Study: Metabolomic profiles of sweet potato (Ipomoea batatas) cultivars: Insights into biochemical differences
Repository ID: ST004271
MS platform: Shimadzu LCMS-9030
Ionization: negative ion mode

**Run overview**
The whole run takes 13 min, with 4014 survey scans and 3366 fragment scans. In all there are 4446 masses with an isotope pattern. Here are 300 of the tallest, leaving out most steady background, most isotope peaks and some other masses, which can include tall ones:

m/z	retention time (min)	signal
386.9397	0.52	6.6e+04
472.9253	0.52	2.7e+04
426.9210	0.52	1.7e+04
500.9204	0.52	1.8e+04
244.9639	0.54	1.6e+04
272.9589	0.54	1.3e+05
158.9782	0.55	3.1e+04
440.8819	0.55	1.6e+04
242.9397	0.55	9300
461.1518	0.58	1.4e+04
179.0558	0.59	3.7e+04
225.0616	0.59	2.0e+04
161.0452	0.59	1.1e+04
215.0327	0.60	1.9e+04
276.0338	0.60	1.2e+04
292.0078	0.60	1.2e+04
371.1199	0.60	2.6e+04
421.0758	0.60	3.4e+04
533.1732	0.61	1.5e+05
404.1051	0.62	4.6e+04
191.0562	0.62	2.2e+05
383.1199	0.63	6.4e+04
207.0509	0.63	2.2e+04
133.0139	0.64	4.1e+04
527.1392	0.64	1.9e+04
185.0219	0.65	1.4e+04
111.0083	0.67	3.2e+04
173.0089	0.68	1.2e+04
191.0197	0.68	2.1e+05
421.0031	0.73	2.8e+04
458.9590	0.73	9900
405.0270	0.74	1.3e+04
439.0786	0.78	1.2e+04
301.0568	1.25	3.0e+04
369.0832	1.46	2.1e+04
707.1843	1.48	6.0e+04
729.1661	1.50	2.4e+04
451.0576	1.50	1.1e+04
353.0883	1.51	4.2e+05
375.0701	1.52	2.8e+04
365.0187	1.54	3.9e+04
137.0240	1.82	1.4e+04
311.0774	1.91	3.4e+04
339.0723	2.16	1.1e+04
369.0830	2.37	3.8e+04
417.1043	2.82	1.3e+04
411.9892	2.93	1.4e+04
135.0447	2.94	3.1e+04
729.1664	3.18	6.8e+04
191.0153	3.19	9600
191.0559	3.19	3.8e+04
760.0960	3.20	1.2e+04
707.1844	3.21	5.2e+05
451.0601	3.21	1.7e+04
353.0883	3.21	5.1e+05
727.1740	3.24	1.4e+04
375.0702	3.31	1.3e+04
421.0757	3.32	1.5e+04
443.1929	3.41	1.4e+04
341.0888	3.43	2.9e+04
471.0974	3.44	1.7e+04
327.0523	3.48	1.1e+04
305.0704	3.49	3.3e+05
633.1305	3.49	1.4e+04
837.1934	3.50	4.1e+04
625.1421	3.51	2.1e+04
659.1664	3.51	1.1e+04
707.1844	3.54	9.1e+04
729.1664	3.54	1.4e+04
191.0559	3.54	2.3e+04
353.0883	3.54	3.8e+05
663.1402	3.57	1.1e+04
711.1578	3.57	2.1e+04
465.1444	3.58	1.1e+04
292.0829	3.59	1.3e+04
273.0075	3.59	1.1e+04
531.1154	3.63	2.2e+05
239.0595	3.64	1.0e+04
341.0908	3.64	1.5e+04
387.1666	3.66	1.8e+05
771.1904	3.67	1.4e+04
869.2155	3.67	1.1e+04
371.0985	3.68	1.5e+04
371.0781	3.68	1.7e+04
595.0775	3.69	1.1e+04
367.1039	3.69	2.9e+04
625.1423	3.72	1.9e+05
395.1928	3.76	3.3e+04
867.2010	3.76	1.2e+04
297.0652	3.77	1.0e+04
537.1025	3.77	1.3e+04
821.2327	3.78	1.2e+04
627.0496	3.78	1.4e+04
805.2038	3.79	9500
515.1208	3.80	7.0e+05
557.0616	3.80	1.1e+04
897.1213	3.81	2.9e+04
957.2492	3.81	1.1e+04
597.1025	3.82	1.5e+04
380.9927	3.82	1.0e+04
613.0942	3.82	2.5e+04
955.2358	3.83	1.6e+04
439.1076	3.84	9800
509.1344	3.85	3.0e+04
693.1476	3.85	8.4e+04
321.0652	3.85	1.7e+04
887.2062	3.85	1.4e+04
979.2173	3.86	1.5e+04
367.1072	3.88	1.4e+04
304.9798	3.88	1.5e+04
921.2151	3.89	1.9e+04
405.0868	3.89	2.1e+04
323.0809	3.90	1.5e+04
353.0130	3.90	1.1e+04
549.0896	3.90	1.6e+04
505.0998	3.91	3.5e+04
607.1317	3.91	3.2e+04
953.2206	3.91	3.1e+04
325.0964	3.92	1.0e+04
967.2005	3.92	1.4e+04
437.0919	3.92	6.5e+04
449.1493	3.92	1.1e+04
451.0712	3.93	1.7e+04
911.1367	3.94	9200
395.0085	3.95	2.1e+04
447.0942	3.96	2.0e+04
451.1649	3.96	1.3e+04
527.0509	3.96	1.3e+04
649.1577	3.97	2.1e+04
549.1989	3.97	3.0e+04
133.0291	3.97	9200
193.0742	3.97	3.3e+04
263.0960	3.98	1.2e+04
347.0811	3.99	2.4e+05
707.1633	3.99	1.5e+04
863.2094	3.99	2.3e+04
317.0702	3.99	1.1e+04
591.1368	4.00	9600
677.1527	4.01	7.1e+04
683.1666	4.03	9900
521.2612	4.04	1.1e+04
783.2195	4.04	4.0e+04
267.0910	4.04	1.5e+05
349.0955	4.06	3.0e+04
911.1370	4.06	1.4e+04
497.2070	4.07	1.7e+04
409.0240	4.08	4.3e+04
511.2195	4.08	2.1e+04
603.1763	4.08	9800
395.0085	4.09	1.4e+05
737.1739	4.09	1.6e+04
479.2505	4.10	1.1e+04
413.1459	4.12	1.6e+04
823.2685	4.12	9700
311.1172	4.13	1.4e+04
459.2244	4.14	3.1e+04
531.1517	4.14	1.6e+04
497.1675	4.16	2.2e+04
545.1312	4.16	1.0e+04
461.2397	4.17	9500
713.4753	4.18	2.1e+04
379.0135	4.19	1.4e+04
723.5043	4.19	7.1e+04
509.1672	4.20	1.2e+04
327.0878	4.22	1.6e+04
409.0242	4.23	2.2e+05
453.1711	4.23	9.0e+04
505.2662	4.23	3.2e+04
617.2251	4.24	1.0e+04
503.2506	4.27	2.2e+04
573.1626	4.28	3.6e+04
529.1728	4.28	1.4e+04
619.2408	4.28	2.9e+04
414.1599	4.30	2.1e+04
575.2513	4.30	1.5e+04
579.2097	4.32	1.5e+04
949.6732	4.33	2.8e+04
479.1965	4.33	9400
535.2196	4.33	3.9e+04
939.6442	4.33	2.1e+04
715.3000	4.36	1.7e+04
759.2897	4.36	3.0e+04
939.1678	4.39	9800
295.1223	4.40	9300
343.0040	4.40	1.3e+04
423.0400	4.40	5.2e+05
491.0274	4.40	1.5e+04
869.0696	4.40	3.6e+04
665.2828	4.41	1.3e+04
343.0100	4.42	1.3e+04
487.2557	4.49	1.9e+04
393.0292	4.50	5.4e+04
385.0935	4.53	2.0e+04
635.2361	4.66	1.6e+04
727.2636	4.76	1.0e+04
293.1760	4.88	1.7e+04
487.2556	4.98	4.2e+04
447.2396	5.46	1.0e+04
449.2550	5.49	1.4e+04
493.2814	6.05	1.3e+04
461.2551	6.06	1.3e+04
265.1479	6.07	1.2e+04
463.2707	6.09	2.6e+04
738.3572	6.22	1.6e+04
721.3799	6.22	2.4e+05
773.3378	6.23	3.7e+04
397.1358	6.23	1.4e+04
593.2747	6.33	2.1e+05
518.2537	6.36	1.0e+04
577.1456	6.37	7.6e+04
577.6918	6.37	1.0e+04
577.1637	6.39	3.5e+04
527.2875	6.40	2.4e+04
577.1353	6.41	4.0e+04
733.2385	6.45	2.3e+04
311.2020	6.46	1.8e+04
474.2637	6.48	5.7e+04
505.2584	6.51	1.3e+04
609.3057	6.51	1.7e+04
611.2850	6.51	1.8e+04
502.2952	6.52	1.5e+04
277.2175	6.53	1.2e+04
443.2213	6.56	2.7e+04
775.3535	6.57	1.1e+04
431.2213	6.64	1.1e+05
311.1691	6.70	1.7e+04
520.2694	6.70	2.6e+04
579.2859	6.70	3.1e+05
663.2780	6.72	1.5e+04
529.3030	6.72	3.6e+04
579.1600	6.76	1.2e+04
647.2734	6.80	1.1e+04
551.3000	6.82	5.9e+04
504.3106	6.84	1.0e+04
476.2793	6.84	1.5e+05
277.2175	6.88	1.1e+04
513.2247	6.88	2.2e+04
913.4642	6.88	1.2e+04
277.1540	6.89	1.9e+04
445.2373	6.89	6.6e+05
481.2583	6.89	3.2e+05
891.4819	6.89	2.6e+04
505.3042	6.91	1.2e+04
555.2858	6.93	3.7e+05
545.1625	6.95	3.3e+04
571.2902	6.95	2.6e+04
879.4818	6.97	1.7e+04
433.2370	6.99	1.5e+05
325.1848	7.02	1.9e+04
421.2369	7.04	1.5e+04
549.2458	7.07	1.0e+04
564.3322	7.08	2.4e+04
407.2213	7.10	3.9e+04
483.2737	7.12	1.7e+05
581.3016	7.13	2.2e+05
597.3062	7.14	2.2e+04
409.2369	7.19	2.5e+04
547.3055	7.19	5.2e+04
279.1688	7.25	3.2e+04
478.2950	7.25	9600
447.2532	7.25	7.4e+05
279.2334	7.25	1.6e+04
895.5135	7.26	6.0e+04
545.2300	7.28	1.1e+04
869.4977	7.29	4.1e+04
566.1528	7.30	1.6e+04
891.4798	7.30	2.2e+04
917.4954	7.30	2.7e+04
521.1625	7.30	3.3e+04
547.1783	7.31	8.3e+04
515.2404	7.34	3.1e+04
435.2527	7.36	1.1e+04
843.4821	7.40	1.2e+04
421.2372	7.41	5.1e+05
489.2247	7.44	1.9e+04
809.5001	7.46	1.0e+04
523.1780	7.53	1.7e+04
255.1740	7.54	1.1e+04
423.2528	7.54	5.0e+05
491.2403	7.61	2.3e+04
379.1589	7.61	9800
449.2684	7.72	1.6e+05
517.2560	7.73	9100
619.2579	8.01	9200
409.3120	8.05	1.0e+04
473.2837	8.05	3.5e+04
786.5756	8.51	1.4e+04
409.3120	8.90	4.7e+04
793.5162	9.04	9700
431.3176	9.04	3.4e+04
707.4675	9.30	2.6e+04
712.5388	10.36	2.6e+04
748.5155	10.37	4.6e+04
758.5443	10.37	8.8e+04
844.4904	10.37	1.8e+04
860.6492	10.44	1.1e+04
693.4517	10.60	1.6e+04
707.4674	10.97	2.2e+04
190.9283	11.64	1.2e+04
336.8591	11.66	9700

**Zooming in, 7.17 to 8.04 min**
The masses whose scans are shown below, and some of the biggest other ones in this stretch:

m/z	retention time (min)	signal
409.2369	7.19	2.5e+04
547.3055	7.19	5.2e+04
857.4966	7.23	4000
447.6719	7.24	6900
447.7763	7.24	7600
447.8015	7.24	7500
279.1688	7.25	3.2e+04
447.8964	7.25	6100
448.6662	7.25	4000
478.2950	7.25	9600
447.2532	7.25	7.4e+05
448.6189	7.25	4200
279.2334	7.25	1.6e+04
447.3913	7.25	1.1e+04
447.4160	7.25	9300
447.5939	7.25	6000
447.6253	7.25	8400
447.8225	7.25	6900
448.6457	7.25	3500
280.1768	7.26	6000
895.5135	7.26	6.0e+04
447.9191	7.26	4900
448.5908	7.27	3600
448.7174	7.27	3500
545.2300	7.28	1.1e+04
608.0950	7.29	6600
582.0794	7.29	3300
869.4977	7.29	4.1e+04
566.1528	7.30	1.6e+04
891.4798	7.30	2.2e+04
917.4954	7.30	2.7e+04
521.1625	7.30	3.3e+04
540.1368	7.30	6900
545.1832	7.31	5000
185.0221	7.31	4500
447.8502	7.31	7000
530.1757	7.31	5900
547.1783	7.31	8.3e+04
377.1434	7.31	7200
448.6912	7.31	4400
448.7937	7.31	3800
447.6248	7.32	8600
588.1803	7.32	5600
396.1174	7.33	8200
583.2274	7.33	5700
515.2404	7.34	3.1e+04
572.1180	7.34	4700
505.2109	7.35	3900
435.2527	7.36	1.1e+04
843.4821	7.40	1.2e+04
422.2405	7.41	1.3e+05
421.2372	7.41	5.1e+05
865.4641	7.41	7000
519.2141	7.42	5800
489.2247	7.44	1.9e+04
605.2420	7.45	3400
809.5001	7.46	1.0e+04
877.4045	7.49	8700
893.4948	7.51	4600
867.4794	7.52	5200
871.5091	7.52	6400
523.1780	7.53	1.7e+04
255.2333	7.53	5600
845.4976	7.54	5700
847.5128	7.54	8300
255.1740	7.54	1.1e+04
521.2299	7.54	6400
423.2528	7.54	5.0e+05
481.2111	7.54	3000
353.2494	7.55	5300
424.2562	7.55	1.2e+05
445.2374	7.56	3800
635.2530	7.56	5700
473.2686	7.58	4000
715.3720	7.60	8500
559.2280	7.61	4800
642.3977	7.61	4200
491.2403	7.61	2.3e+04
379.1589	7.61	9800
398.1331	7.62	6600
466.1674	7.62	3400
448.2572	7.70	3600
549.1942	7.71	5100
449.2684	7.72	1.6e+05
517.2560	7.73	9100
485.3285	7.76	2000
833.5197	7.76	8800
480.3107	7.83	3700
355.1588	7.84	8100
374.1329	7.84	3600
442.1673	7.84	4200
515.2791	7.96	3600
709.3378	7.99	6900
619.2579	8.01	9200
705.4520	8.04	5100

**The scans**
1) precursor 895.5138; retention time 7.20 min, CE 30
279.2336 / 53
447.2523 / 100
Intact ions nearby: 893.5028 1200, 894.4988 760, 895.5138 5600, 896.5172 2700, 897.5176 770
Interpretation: The ion is C44H81O14P2-. This ion alone may not settle the call.
Peak formulas, by exact mass: m/z 279.2336 C18H31O2-

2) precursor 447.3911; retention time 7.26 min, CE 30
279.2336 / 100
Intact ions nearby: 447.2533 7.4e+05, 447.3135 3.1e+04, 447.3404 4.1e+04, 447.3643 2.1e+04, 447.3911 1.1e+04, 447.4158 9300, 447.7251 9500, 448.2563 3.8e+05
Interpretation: Likely multiply charged ion. This ion alone may not settle the call. The spectrum may be mixed.

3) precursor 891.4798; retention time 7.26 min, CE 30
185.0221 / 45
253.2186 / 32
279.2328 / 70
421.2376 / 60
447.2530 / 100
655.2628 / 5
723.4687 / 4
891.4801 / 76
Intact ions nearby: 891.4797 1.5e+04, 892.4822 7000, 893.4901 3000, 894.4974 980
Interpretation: Ion C44H77O14P2-, likely [2M-H]- of C22H39O7P; structure open. This ion alone may not settle the call.
Peak formulas, by exact mass: m/z 891.4801 C44H77O14P2- precursor | m/z 655.2628 C28H49O13P2- | m/z 421.2376 C27H33O4- | m/z 279.2328 C18H31O2- | m/z 185.0221 C4H10O6P-

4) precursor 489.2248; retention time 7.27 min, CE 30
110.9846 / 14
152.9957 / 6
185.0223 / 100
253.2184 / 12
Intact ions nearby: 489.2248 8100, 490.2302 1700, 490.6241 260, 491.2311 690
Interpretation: Ion C21H39NaO9P-, likely [M-H+HCOONa]- of C20H39O7P; structure open. This ion alone may not settle the call.

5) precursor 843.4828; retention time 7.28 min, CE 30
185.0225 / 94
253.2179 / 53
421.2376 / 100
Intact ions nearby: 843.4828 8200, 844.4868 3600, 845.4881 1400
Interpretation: Comes out with scan 4, and together they fit one molecule, C20H39O7P, as [M-H+HCOONa]- there and [2M-H]- here. So this ion is probably C40H77O14P2-.
Peak formulas, by exact mass: m/z 421.2376 C27H33O4- | m/z 253.2179 C16H29O2- | m/z 185.0225 C4H10O6P-

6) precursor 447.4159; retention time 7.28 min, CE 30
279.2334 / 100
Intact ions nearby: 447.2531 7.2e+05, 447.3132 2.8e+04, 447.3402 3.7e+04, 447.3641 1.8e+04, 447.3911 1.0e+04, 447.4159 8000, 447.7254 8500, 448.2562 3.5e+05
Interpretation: Likely multiply charged ion. This ion alone may not settle the call. The spectrum may be mixed.

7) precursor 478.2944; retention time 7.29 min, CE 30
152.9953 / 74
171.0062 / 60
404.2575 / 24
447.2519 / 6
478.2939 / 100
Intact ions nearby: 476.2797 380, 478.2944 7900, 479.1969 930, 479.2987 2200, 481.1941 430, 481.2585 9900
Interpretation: The ion is C23H45NO7P-.
Peak formulas, by exact mass: m/z 478.2939 C23H45NO7P- precursor | m/z 447.2519 C22H40O7P- (loss of CH5N) | m/z 404.2575 C20H39NO5P- (loss of C3H6O2) | m/z 171.0062 C3H8O6P- | m/z 152.9953 C3H6O5P-

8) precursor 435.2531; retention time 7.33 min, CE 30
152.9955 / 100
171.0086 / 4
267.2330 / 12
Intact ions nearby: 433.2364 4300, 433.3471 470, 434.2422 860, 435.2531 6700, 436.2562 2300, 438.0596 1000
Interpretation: Ion C21H40O7P-, likely [M-H]- of C21H41O7P; structure open. Class: Glycerophospholipids.
Peak formulas, by exact mass: m/z 267.2330 C17H31O2- | m/z 152.9955 C3H6O5P-

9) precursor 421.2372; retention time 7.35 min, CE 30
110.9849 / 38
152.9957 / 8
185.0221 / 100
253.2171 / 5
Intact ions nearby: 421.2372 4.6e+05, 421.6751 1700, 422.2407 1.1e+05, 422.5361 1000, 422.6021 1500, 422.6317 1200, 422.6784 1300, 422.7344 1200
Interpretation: Appears at about the same time as scan 4, and the two masses fit one molecule, C20H39O7P, as [M-H+HCOONa]- there and [M-H]- here. The ion is then C20H38O7P-.
Structure candidates for C20H39O7P [M-H]-, most likely first: CCCCCCC=CCCCCCCCC(=O)OCC(O)COP(=O)(O)OC (in silico), p=17% | not listed, p=83%
Peak formulas, by exact mass: m/z 253.2171 C16H29O2- | m/z 185.0221 C4H10O6P- | m/z 152.9957 C3H6O5P- | m/z 110.9849 CH4O4P-

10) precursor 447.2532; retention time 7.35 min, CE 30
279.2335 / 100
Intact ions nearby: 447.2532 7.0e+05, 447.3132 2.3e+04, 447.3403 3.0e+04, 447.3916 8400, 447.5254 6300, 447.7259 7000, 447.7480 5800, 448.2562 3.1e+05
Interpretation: [M-H]- of C22H41O7P; a weak lead is CCCCCC=CCC=CCCCCCCCC(=O)OCC(O)COP(=O)(O)OC or something close to it. Class: Glycerophospholipids.
Peak formulas, by exact mass: m/z 279.2335 C18H31O2-

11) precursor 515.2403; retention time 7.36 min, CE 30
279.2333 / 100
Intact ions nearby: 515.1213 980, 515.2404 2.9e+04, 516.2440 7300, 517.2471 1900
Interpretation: [M-H+HCOONa]- of C22H41O7P; a weak lead is CCCCCC=CCC=CCCCCCCCC(=O)OCC(O)COP(=O)(O)OC or something close to it. This ion alone may not settle the call.
Peak formulas, by exact mass: m/z 279.2333 C18H31O2-

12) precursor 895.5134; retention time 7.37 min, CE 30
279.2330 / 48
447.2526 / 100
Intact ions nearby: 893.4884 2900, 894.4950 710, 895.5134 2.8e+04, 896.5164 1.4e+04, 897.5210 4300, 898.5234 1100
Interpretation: Appears at about the same time as scan 10, and the two masses fit one molecule, C22H41O7P, as [M-H]- there and [2M-H]- here. The ion is then C44H81O14P2-.
Peak formulas, by exact mass: m/z 279.2330 C18H31O2-

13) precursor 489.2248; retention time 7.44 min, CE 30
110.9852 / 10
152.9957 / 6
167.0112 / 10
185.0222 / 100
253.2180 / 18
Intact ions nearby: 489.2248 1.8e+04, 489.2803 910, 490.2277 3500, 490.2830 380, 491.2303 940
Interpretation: Ion C21H39NaO9P-, likely [M-H+HCOONa]- of C20H39O7P; structure open. This ion alone may not settle the call.
Peak formulas, by exact mass: m/z 253.2180 C16H29O2-

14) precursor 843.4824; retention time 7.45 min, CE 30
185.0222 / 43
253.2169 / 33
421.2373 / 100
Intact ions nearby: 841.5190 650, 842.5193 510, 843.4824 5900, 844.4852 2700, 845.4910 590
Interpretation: Appears at about the same time as scan 4, and the two masses fit one molecule, C20H39O7P, as [M-H+HCOONa]- there and [2M-H]- here. That would make the ion C40H77O14P2-.
Peak formulas, by exact mass: m/z 253.2169 C16H29O2- | m/z 185.0222 C4H10O6P-

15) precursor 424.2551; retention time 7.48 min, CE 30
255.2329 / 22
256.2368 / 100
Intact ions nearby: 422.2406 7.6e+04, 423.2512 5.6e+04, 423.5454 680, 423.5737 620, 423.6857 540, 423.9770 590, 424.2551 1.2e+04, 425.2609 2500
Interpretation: The ion is C20H40O7P-. The selected precursor is its M+1 isotope peak.

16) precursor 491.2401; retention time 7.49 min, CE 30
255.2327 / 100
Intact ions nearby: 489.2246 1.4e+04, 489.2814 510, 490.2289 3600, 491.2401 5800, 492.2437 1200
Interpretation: The ion is C21H41NaO9P-. This ion alone may not settle the call.
Peak formulas, by exact mass: m/z 255.2327 C16H31O2-

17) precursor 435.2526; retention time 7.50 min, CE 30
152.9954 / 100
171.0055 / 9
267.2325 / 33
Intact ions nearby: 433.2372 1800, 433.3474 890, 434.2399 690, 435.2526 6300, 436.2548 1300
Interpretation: Ion C21H40O7P-, likely [M-H]- of C21H41O7P; structure open. Class: Glycerophospholipids.
Peak formulas, by exact mass: m/z 267.2325 C17H31O2- | m/z 171.0055 C3H8O6P- | m/z 152.9954 C3H6O5P-

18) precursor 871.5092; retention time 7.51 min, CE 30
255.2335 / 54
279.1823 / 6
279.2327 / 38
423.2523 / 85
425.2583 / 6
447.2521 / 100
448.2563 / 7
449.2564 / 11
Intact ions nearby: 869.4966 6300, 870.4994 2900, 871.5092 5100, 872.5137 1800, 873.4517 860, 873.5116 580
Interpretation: Tentative composition C42H81O14P2-. This ion alone may not settle the call.
Peak formulas, by exact mass: m/z 279.2327 C18H31O2- | m/z 255.2335 C16H31O2-

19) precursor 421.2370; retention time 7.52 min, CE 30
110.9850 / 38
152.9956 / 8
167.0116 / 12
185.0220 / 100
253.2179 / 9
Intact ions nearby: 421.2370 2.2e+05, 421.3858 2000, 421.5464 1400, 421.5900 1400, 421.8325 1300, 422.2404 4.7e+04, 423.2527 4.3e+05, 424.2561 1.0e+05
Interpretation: This mass peaks at the same time as that of scan 4, and the two masses fit one molecule, C20H39O7P, as [M-H+HCOONa]- there and [M-H]- here. The ion is then C20H38O7P-.
Structure candidates for C20H39O7P [M-H]-, most likely first: CCCCCCC=CCCCCCCCC(=O)OCC(O)COP(=O)(O)OC (in silico), p=17% | not listed, p=83%
Peak formulas, by exact mass: m/z 253.2179 C16H29O2- | m/z 185.0220 C4H10O6P- | m/z 167.0116 C4H8O5P- | m/z 152.9956 C3H6O5P- | m/z 110.9850 CH4O4P-

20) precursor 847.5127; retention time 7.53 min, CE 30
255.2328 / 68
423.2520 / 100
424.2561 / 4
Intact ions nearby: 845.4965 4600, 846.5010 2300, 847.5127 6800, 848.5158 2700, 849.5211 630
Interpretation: The ion is C40H81O14P2-. This ion alone may not settle the call.
Peak formulas, by exact mass: m/z 255.2328 C16H31O2-

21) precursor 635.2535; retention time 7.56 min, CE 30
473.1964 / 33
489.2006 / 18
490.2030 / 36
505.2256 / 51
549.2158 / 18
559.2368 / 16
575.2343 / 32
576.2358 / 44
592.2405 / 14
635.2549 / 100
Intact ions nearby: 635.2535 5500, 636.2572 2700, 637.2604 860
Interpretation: Ranked ion formulas (unconfirmed): C37H36FN4O3S- 0.15.

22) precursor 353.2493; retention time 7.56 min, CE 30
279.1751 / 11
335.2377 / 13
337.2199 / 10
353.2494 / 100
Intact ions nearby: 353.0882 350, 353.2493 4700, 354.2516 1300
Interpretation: Tentative composition C24H33O2-.
Structure candidates for C24H34O2 [M-H]-, most likely first: Cc1cc(C(C)(C)C)c(O)c(-c2c(C)c(C)cc(C(C)(C)C)c2O)c1C, p=6% | CC(C)c1cc(-c2cc(C(C)C)c(O)c(C(C)C)c2)cc(C(C)C)c1O, p=6% | not listed, p=88%
Peak formulas, by exact mass: m/z 353.2494 C24H33O2- precursor | m/z 335.2377 C24H31O- (loss of H2O) | m/z 279.1751 C20H23O- (loss of C4H10O)

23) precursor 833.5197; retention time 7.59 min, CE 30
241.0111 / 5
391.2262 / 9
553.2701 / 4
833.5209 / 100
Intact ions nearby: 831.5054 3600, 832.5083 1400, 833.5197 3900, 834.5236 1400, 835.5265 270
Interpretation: Ion C43H78O13P-, likely [M-H]- of C43H79O13P; structure open.
Peak formulas, by exact mass: m/z 833.5209 C43H78O13P- precursor | m/z 241.0111 C6H10O8P-

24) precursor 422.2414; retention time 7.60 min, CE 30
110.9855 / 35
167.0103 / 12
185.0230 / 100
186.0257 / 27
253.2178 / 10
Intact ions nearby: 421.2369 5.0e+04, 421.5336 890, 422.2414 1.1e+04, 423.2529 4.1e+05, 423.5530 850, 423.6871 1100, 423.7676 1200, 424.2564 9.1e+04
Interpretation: Tentative composition C20H38O7P-. The selected precursor is its M+1 isotope peak.

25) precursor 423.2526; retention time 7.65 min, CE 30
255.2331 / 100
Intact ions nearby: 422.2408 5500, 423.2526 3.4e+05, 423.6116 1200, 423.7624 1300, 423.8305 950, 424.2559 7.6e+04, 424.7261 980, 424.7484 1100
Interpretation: [M-H]- of C20H41O7P; a weak lead is CCCCCCCCCCCCCCCC(=O)OCC(O)COP(=O)(O)OC or something close to it.
Peak formulas, by exact mass: m/z 255.2331 C16H31O2-

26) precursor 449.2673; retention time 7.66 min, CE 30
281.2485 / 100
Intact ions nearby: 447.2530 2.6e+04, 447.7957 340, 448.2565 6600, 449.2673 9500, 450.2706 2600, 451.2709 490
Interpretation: Ion C22H42O7P-, likely [M-H]- of C22H43O7P; structure open.
Structure candidates for C22H43O7P [M-H]-, most likely first: CCCCCCCCC=CCCCCCCCC(=O)OCC(O)COP(=O)(O)OC, p=47% | CCCCCCCCC=CCCCCCCCC(=O)OC(CO)COP(=O)(O)OC, p=17% | (2-methoxy-3-phosphonooxypropyl) (Z)-octadec-9-enoate, CCCCCCCCC=CCCCCCCCC(=O)OCC(COP(=O)(O)O)OC, p=4% | not listed, p=32%
Peak formulas, by exact mass: m/z 281.2485 C18H33O2-

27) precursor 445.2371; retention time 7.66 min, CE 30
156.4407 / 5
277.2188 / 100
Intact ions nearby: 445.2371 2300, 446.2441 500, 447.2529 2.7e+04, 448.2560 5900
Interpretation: The ion is C22H38O7P-. A better scan would help confirm this.

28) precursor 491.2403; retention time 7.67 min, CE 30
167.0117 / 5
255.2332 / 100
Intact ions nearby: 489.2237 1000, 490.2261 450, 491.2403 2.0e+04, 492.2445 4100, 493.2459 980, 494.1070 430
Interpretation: [M-H+HCOONa]- of C20H41O7P; a weak lead is CCCCCCCCCCCCCCCC(=O)OCC(O)COP(=O)(O)OC or something close to it. This ion alone may not settle the call.
Peak formulas, by exact mass: m/z 255.2332 C16H31O2-

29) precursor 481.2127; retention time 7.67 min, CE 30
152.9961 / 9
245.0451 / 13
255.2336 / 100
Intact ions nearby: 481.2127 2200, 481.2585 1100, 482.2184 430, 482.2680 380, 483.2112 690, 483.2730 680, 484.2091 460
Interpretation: Ion C22H39ClO7P-, likely [M+Cl]- of C22H39O7P; structure open. This ion alone may not settle the call.
Peak formulas, by exact mass: m/z 255.2336 C16H31O2-

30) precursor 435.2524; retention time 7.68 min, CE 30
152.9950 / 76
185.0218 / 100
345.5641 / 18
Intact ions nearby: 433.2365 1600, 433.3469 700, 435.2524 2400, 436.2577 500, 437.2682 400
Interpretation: Likely the lipid LPA 18:1 (C21H41O7P, [M-H]-).
Peak formulas, by exact mass: m/z 185.0218 C4H10O6P- | m/z 152.9950 C3H6O5P-

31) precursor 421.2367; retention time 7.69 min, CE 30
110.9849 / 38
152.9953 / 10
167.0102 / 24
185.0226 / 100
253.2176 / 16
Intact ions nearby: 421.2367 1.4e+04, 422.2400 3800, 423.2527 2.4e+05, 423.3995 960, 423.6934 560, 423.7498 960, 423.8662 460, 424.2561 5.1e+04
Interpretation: This mass peaks at the same time as that of scan 4, and the two masses fit one molecule, C20H39O7P, as [M-H+HCOONa]- there and [M-H]- here. That would make the ion C20H38O7P-.
Structure candidates for C20H39O7P [M-H]-, most likely first: CCCCCCC=CCCCCCCCC(=O)OCC(O)COP(=O)(O)OC (in silico), p=17% | not listed, p=83%
Peak formulas, by exact mass: m/z 253.2176 C16H29O2- | m/z 185.0226 C4H10O6P- | m/z 152.9953 C3H6O5P- | m/z 110.9849 CH4O4P-

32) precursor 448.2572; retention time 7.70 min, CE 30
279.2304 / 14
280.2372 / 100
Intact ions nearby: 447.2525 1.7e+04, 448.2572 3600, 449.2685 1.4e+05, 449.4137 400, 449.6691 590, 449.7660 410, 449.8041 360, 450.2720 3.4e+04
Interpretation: Tentative composition C22H40O7P-. The selected precursor is its M+1 isotope peak.

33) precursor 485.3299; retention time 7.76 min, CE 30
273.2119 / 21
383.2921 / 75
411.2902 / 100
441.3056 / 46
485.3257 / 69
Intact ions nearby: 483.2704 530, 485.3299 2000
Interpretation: Tentative composition C30H45O5-. A better scan would help confirm this.

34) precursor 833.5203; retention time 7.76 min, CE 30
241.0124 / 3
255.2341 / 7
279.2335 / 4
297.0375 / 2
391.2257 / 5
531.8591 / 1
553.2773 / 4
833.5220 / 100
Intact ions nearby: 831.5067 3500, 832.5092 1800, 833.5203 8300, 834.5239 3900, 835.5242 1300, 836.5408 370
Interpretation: [M-H]- of PI 16:0_18:2, C43H79O13P (rule-based lipid annotation). Double-bond positions are not determined.
Peak formulas, by exact mass: m/z 833.5220 C43H78O13P- precursor | m/z 553.2773 C25H46O11P- | m/z 297.0375 C9H14O9P- | m/z 279.2335 C18H31O2- | m/z 241.0124 C6H10O8P-

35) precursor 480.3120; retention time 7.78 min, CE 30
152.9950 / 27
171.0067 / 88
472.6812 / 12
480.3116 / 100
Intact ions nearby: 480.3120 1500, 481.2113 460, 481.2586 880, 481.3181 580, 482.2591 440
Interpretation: Ion C23H47NO7P-, likely [M-H]- of C23H48NO7P; structure open. Class: Glycerophospholipids.
Peak formulas, by exact mass: m/z 480.3116 C23H47NO7P- precursor | m/z 171.0067 C3H8O6P- | m/z 152.9950 C3H6O5P-

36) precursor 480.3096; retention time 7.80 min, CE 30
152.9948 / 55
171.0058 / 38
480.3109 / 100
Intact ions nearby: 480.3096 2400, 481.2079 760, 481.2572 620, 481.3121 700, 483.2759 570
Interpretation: Ion C23H47NO7P-, likely [M-H]- of C23H48NO7P; structure open. Class: Glycerophospholipids. A better scan would help confirm this.
Structure candidates for C23H48NO7P [M-H]-, most likely first: GP-NAE 18:0, CCCCCCCCCCCCCCCCCC(=O)NCCOP(=O)(O)OCC(O)CO, p=13% | not listed, p=87%
Peak formulas, by exact mass: m/z 480.3109 C23H47NO7P- precursor | m/z 171.0058 C3H8O6P- | m/z 152.9948 C3H6O5P-

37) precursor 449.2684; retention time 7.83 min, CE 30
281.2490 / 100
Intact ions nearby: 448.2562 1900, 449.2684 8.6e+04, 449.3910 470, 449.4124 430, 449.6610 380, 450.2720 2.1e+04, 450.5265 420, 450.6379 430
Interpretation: Ion C22H42O7P-, likely [M-H]- of C22H43O7P; structure open.
Structure candidates for C22H43O7P [M-H]-, most likely first: CCCCCCCCC=CCCCCCCCC(=O)OCC(O)COP(=O)(O)OC, p=47% | CCCCCCCCC=CCCCCCCCC(=O)OC(CO)COP(=O)(O)OC, p=17% | (2-methoxy-3-phosphonooxypropyl) (Z)-octadec-9-enoate, CCCCCCCCC=CCCCCCCCC(=O)OCC(COP(=O)(O)O)OC, p=4% | not listed, p=32%
Peak formulas, by exact mass: m/z 281.2490 C18H33O2-

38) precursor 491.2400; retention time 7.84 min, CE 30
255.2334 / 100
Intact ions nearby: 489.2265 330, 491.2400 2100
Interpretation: The ion is C21H41NaO9P-. This ion alone may not settle the call.
Peak formulas, by exact mass: m/z 255.2334 C16H31O2-

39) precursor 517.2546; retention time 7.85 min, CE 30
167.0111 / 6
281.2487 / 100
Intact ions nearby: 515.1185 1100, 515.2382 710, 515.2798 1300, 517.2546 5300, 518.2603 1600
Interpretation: Appears at about the same time as scan 26, and together they fit one molecule, C22H43O7P, as [M-H]- there and [M-H+HCOONa]- here. That would make the ion C23H43NaO9P-.
Peak formulas, by exact mass: m/z 281.2487 C18H33O2-

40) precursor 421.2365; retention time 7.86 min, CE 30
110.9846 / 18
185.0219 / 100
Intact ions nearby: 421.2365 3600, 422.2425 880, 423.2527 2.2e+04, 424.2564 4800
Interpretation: This mass peaks at the same time as that of scan 4, and the two masses fit one molecule, C20H39O7P, as [M-H+HCOONa]- there and [M-H]- here. The ion is then C20H38O7P-.
Structure candidates for C20H39O7P [M-H]-, most likely first: CCCCCCC=CCCCCCCCC(=O)OCC(O)COP(=O)(O)OC (in silico), p=14% | not listed, p=86%
Peak formulas, by exact mass: m/z 185.0219 C4H10O6P- | m/z 110.9846 CH4O4P-

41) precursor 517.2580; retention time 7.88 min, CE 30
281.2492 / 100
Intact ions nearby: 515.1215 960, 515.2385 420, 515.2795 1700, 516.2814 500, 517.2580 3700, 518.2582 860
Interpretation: This mass peaks at the same time as that of scan 26, and the two masses fit one molecule, C22H43O7P, as [M-H]- there and [M-H+HCOONa]- here. So this ion is probably C23H43NaO9P-.
Peak formulas, by exact mass: m/z 281.2492 C18H33O2-

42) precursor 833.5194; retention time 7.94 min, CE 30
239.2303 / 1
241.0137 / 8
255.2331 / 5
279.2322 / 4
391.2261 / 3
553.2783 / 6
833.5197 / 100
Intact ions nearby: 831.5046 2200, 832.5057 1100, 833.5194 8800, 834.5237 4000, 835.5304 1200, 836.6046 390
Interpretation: The ion is C43H78O13P-.
Peak formulas, by exact mass: m/z 833.5197 C43H78O13P- precursor | m/z 553.2783 C25H46O11P- | m/z 279.2322 C18H31O2- | m/z 255.2331 C16H31O2-

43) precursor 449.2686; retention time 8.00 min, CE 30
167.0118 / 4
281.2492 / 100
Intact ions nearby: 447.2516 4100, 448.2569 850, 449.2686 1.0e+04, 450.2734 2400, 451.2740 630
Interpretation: Ion C22H42O7P-, likely [M-H]- of C22H43O7P; structure open.
Structure candidates for C22H43O7P [M-H]-, most likely first: CCCCCCCCC=CCCCCCCCC(=O)OCC(O)COP(=O)(O)OC, p=47% | CCCCCCCCC=CCCCCCCCC(=O)OC(CO)COP(=O)(O)OC, p=17% | (2-methoxy-3-phosphonooxypropyl) (Z)-octadec-9-enoate, CCCCCCCCC=CCCCCCCCC(=O)OCC(COP(=O)(O)O)OC, p=4% | not listed, p=32%
Peak formulas, by exact mass: m/z 281.2492 C18H33O2- | m/z 167.0118 C4H8O5P-

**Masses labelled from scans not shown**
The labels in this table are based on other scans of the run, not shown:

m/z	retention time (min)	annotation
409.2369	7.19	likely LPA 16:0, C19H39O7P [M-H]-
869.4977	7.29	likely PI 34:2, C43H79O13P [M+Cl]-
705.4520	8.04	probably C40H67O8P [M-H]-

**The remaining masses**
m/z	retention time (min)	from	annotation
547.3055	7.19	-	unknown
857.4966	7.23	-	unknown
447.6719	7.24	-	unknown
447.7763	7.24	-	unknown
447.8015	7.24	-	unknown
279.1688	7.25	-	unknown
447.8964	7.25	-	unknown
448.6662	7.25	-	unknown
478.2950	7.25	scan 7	C23H45NO7P-
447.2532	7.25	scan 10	tentatively CCCCCC=CCC=CCCCCCCCC(=O)OCC(O)COP(=O)(O)OC or an isomer, C22H41O7P [M-H]-
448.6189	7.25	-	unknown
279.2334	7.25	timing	probably an in-source fragment of the molecule that gives 447.2532 (tentatively CCCCCC=CCC=CCCCCCCCC(=O)OCC(O)COP(=O)(O)OC or an isomer)
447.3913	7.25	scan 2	probably a multiply charged ion
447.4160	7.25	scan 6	probably a multiply charged ion
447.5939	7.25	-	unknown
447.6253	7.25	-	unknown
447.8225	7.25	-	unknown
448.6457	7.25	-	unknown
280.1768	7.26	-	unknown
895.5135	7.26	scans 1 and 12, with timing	probably [2M-H]- of the molecule that gives 447.2532 (tentatively CCCCCC=CCC=CCCCCCCCC(=O)OCC(O)COP(=O)(O)OC or an isomer)
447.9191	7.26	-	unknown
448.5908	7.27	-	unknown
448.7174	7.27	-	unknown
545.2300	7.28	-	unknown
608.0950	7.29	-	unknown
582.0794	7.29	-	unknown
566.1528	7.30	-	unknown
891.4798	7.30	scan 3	probably C22H39O7P [2M-H]-
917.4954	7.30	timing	probably [2M+Na-2H]- of the molecule that gives 447.2532 (tentatively CCCCCC=CCC=CCCCCCCCC(=O)OCC(O)COP(=O)(O)OC or an isomer)
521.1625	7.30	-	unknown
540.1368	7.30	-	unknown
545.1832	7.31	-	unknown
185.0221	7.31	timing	probably an in-source fragment of the molecule that gives 891.4798 (C22H39O7P)
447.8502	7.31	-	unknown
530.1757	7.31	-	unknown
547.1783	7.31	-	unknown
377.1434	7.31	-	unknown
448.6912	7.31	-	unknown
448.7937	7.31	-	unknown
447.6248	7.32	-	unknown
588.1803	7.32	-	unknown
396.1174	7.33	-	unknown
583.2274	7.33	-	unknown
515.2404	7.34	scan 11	tentatively CCCCCC=CCC=CCCCCCCCC(=O)OCC(O)COP(=O)(O)OC or an isomer, C22H41O7P [M-H+HCOONa]-
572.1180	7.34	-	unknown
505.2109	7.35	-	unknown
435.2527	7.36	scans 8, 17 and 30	likely LPA 18:1, C21H41O7P [M-H]-
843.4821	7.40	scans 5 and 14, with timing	probably [2M-H]- of the molecule that gives 421.2372 (C20H39O7P)
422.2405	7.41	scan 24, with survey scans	probably an isotope peak of 421.2372
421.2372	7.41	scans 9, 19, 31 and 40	probably C20H39O7P [M-H]-
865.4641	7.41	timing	probably [2M+Na-2H]- of the molecule that gives 421.2372 (C20H39O7P)
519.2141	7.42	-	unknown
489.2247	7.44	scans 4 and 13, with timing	probably [M-H+HCOONa]- of the molecule that gives 421.2372 (C20H39O7P)
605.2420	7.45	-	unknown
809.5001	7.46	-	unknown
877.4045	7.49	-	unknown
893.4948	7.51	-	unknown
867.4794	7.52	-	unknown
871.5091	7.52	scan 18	tentatively C42H81O14P2-
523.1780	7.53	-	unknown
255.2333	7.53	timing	probably an in-source fragment of the molecule that gives 423.2528 (tentatively CCCCCCCCCCCCCCCC(=O)OCC(O)COP(=O)(O)OC or an isomer)
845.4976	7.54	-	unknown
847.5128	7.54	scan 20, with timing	probably [2M-H]- of the molecule that gives 423.2528 (tentatively CCCCCCCCCCCCCCCC(=O)OCC(O)COP(=O)(O)OC or an isomer)
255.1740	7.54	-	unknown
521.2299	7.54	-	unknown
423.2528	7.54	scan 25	tentatively CCCCCCCCCCCCCCCC(=O)OCC(O)COP(=O)(O)OC or an isomer, C20H41O7P [M-H]-
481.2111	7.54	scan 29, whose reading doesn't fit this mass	unknown
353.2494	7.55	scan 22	tentatively C24H33O2-
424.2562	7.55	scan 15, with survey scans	probably an isotope peak of 423.2528
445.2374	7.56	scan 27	probably C22H38O7P-
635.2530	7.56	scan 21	unknown
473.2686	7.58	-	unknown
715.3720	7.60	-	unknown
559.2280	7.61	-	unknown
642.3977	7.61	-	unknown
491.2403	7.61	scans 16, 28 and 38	tentatively CCCCCCCCCCCCCCCC(=O)OCC(O)COP(=O)(O)OC or an isomer, C20H41O7P [M-H+HCOONa]-
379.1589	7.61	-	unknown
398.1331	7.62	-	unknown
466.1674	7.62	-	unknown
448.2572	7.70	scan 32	perhaps an isotope peak of C22H40O7P-
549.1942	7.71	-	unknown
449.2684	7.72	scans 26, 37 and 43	probably C22H43O7P [M-H]-
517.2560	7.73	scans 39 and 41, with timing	probably [M-H+HCOONa]- of the molecule that gives 449.2684 (C22H43O7P)
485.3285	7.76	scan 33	tentatively C30H45O5-
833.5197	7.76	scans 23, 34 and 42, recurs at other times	PI 16:0_18:2, C43H79O13P [M-H]- (perhaps background, or a peak's tail)
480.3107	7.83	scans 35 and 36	probably C23H48NO7P [M-H]-
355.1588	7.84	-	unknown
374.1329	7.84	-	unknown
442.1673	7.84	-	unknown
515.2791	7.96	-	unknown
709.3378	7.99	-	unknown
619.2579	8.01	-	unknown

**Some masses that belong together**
- At 7.25 min, 4 masses probably come from one molecule, tentatively CCCCCC=CCC=CCCCCCCCC(=O)OCC(O)COP(=O)(O)OC or an isomer (C22H41O7P): 447.2532 [M-H]-, 895.5135 [2M-H]-, 917.4954 [2M+Na-2H]- and 279.2334 fragment.
- At 7.30 min, 2 masses probably come from one molecule, C22H39O7P: 891.4798 [2M-H]- and 185.0221 fragment.
- At 7.41 min, 4 masses probably come from one molecule, C20H39O7P: 421.2372 [M-H]-, 489.2247 [M-H+HCOONa]-, 843.4821 [2M-H]- and 865.4641 [2M+Na-2H]-.
- At 7.54 min, 3 masses probably come from one molecule, tentatively CCCCCCCCCCCCCCCC(=O)OCC(O)COP(=O)(O)OC or an isomer (C20H41O7P): 423.2528 [M-H]-, 847.5128 [2M-H]- and 255.2333 fragment.
- At 7.72 min, 2 masses probably come from one molecule, C22H43O7P: 449.2684 [M-H]- and 517.2560 [M-H+HCOONa]-.